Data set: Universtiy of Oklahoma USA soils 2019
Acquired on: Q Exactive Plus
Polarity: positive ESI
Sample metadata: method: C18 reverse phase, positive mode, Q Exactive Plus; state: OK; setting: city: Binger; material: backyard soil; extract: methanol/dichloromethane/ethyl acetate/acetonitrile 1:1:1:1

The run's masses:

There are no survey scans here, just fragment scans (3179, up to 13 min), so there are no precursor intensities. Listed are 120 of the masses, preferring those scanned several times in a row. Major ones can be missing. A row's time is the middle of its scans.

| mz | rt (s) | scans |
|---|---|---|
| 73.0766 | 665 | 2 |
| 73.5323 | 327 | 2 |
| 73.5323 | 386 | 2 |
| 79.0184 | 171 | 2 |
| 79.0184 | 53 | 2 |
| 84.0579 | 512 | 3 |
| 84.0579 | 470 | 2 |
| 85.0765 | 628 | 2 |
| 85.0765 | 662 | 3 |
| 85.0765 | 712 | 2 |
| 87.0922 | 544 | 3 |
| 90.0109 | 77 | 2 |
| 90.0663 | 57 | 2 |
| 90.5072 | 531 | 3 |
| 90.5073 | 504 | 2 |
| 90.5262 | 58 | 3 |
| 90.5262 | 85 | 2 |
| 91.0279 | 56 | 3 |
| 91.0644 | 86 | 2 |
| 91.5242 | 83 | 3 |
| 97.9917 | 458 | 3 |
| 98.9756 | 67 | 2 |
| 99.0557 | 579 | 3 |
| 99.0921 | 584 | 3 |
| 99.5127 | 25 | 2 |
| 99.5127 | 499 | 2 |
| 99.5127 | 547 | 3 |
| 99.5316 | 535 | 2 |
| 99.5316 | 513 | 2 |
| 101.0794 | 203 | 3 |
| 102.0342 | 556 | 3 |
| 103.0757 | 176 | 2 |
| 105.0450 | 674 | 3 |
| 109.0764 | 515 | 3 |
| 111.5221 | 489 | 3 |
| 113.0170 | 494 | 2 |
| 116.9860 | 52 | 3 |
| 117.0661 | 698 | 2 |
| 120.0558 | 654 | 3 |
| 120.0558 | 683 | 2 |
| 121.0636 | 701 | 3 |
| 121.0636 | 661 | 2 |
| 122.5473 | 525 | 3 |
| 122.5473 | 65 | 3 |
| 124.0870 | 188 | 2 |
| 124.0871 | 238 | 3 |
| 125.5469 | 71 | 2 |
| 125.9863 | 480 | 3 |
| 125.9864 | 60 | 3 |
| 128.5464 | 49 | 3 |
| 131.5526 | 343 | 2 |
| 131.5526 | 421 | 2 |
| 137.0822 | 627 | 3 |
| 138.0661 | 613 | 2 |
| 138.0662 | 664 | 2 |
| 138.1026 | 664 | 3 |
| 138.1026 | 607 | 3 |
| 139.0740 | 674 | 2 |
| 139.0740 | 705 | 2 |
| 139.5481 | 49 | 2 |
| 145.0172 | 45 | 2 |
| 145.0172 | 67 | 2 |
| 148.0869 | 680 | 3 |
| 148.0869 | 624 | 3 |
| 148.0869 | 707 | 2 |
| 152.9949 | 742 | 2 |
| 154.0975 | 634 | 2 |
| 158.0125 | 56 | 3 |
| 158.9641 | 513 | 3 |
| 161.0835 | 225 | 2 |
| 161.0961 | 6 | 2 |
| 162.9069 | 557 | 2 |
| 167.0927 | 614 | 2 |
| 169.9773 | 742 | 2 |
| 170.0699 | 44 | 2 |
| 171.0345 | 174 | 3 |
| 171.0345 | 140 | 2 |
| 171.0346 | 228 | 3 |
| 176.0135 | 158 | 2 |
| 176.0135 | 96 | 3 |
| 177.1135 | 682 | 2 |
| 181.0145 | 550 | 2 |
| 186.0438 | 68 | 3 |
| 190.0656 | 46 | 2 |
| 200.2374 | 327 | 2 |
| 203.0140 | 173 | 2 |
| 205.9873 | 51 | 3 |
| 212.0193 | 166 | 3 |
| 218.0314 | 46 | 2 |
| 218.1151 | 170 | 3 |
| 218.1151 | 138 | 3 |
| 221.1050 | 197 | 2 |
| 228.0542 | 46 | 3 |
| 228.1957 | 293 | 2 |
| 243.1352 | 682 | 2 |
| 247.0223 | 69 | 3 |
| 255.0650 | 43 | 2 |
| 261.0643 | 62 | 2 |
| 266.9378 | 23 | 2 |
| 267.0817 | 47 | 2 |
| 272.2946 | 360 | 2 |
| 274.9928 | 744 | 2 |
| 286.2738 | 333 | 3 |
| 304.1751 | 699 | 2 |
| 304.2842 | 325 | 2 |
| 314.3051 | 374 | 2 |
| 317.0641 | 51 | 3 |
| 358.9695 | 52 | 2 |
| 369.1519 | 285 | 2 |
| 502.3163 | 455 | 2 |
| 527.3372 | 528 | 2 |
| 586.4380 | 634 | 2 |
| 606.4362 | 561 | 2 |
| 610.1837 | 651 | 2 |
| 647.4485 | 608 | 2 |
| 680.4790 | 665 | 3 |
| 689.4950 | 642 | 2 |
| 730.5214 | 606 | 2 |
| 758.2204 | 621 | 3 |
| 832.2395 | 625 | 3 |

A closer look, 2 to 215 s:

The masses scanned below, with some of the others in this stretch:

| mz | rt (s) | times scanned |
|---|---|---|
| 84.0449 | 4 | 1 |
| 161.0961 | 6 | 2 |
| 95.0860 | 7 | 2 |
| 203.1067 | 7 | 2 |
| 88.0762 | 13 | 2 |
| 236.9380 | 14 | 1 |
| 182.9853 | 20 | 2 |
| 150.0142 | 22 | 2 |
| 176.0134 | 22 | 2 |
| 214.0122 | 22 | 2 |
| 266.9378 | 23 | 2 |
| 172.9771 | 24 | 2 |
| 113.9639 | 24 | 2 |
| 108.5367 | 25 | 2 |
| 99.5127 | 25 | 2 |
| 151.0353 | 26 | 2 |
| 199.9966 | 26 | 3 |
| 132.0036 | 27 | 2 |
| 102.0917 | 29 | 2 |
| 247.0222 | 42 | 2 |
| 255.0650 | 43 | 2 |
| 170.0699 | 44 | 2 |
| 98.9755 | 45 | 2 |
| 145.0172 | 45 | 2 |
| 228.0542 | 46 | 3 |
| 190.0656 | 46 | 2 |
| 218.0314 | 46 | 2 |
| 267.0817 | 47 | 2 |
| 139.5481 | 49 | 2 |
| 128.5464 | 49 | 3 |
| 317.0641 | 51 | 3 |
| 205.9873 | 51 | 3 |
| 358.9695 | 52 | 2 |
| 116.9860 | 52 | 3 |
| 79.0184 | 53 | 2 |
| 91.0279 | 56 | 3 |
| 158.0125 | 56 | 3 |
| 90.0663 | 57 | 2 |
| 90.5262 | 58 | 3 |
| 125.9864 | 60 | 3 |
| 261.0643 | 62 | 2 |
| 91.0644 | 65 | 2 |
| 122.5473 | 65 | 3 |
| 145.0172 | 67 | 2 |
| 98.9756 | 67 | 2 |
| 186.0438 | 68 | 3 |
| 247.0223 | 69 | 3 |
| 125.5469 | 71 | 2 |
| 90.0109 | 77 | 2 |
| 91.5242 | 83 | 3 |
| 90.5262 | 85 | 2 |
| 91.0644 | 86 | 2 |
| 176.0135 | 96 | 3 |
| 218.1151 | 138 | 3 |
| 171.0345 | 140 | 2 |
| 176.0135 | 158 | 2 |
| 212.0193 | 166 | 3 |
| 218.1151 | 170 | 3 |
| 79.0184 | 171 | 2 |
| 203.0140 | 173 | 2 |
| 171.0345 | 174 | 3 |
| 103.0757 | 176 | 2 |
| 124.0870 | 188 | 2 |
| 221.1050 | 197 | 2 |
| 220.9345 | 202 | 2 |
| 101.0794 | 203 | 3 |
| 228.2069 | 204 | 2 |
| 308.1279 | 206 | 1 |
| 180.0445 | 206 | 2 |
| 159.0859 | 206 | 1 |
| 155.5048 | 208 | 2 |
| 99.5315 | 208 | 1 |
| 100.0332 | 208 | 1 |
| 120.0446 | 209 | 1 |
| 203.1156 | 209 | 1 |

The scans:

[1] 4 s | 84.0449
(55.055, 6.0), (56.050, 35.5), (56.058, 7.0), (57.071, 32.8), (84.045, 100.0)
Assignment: C4H6NO+; most likely C4H5NO as [M+H]+. No structure assigned.

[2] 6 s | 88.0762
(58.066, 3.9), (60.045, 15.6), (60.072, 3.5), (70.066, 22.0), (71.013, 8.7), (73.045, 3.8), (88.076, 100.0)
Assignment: C4H10NO+; most likely C4H9NO as [M+H]+. No structure assigned.
Fragment ions: 58.066: C3H8N+; 60.045: C2H6NO+; 70.066: C4H8N+; 88.076: C4H10NO+ precursor
Possible structures for C4H9NO [M+H]+ (probability): 0.43 N-ethylacetamide, CCNC(C)=O; 0.06 3-methylazetidin-2-ol, CC1CNC1O; 0.06 1-methylazetidin-2-ol, CN1CCC1O; 0.04 2-methylazetidin-2-ol, CC1(O)CCN1; 0.41 not listed

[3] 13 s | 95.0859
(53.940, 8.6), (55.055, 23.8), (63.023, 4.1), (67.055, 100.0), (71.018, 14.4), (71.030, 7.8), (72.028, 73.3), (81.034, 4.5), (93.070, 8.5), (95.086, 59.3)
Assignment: Ion formula probably C7H11+.
Fragment ions: 55.055: C4H7+; 67.055: C5H7+; 95.086: C7H11+ precursor

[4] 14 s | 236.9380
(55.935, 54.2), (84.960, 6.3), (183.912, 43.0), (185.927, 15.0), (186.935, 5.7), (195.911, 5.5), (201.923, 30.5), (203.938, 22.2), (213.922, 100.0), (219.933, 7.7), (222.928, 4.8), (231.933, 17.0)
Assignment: Likely inorganic or metal-containing ion.

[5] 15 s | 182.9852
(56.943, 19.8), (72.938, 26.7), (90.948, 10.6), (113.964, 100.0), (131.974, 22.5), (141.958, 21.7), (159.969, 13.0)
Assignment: Likely inorganic or metal-containing ion.

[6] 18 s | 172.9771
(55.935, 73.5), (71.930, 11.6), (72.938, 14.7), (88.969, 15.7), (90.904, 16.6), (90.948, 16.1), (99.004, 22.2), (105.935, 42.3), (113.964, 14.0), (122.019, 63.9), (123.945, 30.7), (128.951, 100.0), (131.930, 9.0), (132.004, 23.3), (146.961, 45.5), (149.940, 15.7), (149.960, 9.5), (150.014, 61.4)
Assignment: Likely inorganic or metal-containing ion.

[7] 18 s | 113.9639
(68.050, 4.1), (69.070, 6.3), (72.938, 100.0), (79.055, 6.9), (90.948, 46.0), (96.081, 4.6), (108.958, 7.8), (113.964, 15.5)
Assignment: Reads as iron adduct ion (FeC2H4NO+).

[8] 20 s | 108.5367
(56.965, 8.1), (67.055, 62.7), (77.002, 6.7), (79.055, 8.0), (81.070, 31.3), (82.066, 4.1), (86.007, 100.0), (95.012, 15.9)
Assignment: No formula scored well. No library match.

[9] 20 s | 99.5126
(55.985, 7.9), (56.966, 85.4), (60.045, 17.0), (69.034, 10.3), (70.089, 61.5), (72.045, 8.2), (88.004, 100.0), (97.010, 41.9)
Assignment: No formula scored well. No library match.

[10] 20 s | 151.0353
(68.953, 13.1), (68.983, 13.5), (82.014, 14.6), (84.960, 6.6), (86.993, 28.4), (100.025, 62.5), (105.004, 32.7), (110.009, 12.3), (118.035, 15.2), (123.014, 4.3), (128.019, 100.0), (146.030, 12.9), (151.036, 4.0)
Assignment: Reads as magnesium adduct ion (MgC5H7N2O2+).

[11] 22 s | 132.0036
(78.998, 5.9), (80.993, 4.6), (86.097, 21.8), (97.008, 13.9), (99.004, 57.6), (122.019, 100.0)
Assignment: Reads as magnesium adduct ion (MgC4H5O2Na+).

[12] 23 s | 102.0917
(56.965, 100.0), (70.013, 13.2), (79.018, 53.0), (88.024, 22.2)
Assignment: Ion formula probably C5H12NO+. The call may need more than this one scan. Much of the strong signal is not assigned to this ion.

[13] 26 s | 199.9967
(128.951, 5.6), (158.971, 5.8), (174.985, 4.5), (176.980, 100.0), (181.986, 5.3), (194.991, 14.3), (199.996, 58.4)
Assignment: Likely inorganic or metal-containing ion.

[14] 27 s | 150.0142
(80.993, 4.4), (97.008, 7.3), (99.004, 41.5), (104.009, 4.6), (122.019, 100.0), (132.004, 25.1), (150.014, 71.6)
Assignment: Precursor loses H2O to 132.004, CO to 122.019. No formula scored well. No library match.

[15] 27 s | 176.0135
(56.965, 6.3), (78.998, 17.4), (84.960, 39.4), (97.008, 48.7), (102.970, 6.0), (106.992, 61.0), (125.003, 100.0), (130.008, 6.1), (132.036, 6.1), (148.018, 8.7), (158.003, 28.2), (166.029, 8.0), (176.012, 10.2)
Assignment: Reads as calcium adduct ion (CaC6H6N3O+).

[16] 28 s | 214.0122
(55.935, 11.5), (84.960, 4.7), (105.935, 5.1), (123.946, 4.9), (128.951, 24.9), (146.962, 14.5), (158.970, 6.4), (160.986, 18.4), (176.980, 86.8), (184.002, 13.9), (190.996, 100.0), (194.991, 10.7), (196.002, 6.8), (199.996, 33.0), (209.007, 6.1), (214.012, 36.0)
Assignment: Likely inorganic or metal-containing ion.

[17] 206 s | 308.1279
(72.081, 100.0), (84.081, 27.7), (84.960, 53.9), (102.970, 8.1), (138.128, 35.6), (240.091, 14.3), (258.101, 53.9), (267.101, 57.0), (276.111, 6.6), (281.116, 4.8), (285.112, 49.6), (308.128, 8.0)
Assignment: Fragments with one fitting formula: 138.128 C9H16N+, 84.081 C5H10N+, 72.081 C4H10N+. Often a marker: 84.081 (lysine or pipecolate immonium); isomers are possible. No formula scored well. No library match.

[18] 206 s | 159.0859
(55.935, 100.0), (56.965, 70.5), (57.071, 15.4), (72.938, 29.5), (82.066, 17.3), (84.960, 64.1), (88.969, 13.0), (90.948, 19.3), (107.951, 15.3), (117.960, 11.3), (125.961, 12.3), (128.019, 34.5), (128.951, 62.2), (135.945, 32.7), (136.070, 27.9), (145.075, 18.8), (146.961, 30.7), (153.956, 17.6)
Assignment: Fragments with one fitting formula: 57.071 C4H9+. No formula scored well. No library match.

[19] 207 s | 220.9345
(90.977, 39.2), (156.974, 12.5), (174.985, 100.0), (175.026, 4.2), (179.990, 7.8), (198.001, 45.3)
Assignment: Likely inorganic or metal-containing ion.

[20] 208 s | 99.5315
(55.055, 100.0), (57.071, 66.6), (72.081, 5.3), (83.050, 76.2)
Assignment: No formula scored well. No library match.

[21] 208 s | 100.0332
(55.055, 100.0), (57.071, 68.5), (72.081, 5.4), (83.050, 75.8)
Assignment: Fragments with one fitting formula: 55.055 C4H7+. No formula scored well. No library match.

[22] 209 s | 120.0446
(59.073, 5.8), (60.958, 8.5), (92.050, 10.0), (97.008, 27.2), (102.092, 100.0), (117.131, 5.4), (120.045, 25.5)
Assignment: Ion formula probably C7H6NO+. The call may need more than this one scan.

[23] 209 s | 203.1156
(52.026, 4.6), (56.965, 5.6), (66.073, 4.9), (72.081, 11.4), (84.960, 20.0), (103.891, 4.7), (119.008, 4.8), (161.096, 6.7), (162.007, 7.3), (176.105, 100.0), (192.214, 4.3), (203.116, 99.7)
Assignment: Ion formula probably C10H16N2NaO+.
Fragment ions: 72.081: C4H10N+; 176.105: C9H15NNaO+; 203.116: C10H16N2NaO+ precursor

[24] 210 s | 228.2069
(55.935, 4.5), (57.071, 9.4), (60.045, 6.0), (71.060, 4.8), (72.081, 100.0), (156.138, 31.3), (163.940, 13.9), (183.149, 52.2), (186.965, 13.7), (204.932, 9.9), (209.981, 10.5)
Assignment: Ion formula probably C12H26N3O+. The call may need more than this one scan.
Fragment ions: 57.071: C4H9+; 60.045: C2H6NO+; 71.060: C3H7N2+; 72.081: C4H10N+; 156.138: C9H18NO+; 183.149: C10H19N2O+

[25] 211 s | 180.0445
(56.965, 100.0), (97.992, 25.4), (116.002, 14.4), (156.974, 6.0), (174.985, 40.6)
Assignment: Reads as calcium adduct ion (CaC6H10N3O+).

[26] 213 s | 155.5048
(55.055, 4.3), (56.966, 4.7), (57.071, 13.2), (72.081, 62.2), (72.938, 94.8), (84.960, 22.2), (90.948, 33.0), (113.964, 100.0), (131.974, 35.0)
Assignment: Likely inorganic or metal-containing ion. This scan alone may not settle the call.

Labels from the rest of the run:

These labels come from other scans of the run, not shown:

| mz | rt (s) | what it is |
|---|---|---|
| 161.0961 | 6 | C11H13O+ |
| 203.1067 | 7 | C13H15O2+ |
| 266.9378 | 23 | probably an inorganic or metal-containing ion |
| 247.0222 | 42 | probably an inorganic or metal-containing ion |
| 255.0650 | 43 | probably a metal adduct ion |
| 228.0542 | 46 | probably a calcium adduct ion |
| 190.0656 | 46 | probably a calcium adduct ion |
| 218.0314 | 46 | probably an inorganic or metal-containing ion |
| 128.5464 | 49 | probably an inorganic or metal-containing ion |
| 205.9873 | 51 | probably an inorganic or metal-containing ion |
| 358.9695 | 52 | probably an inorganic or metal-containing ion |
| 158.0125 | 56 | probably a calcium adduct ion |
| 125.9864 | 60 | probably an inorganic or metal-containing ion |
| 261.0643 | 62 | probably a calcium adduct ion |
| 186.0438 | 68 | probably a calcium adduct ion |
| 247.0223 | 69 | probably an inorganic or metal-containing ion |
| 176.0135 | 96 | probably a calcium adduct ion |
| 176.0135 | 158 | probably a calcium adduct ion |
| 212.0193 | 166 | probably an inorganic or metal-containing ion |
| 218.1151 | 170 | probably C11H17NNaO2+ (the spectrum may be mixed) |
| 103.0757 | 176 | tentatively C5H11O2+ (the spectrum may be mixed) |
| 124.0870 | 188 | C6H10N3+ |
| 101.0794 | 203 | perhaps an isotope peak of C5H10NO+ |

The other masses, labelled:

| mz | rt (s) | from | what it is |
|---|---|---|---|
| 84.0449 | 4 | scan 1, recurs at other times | probably C4H5NO [M+H]+ (perhaps background, or a peak's tail) |
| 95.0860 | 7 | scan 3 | tentatively C7H11+ |
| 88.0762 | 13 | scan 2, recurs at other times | probably C4H9NO [M+H]+ (perhaps background, or a peak's tail) |
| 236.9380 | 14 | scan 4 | probably an inorganic or metal-containing ion |
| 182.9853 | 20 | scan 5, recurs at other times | probably an inorganic or metal-containing ion (perhaps background, or a peak's tail) |
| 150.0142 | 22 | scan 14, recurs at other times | unlabelled (perhaps background, or a peak's tail) |
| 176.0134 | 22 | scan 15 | probably a calcium adduct ion |
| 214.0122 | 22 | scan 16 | probably an inorganic or metal-containing ion |
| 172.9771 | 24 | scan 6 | probably an inorganic or metal-containing ion |
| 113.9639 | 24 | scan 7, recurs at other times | probably an iron adduct ion (perhaps background, or a peak's tail) |
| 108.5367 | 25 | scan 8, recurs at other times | unlabelled (perhaps background, or a peak's tail) |
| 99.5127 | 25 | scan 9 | unlabelled |
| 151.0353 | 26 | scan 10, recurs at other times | probably a magnesium adduct ion (perhaps background, or a peak's tail) |
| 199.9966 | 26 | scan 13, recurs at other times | probably an inorganic or metal-containing ion (perhaps background, or a peak's tail) |
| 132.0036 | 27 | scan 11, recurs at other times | probably a magnesium adduct ion (perhaps background, or a peak's tail) |
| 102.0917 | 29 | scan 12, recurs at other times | tentatively C5H12NO+ (the spectrum may be mixed) (perhaps background, or a peak's tail) |
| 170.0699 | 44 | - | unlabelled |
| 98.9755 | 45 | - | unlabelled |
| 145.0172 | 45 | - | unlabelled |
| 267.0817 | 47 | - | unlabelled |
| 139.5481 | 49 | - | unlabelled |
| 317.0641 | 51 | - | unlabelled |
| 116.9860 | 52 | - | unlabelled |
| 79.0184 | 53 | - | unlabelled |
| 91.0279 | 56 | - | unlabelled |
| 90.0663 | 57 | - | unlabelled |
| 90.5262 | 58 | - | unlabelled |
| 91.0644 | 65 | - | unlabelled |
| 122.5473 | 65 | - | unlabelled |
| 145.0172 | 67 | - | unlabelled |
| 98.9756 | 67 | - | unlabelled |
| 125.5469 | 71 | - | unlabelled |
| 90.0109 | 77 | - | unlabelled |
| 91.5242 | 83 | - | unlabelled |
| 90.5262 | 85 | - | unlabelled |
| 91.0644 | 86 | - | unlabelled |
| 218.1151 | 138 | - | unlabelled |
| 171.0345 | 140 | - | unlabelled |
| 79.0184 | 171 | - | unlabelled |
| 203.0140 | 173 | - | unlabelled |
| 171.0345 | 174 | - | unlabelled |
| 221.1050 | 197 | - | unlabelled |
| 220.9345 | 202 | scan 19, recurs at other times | probably an inorganic or metal-containing ion (perhaps background, or a peak's tail) |
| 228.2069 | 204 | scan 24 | tentatively C12H26N3O+ |
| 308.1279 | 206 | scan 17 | unlabelled |
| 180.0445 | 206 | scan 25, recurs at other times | probably a calcium adduct ion (perhaps background, or a peak's tail) |
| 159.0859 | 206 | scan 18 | unlabelled |
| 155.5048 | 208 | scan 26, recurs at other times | probably an inorganic or metal-containing ion (perhaps background, or a peak's tail) |
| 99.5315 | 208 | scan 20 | unlabelled |
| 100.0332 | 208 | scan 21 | unlabelled |
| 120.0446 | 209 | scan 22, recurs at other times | tentatively C7H6NO+ (perhaps background, or a peak's tail) |
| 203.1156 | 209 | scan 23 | tentatively C10H16N2NaO+ |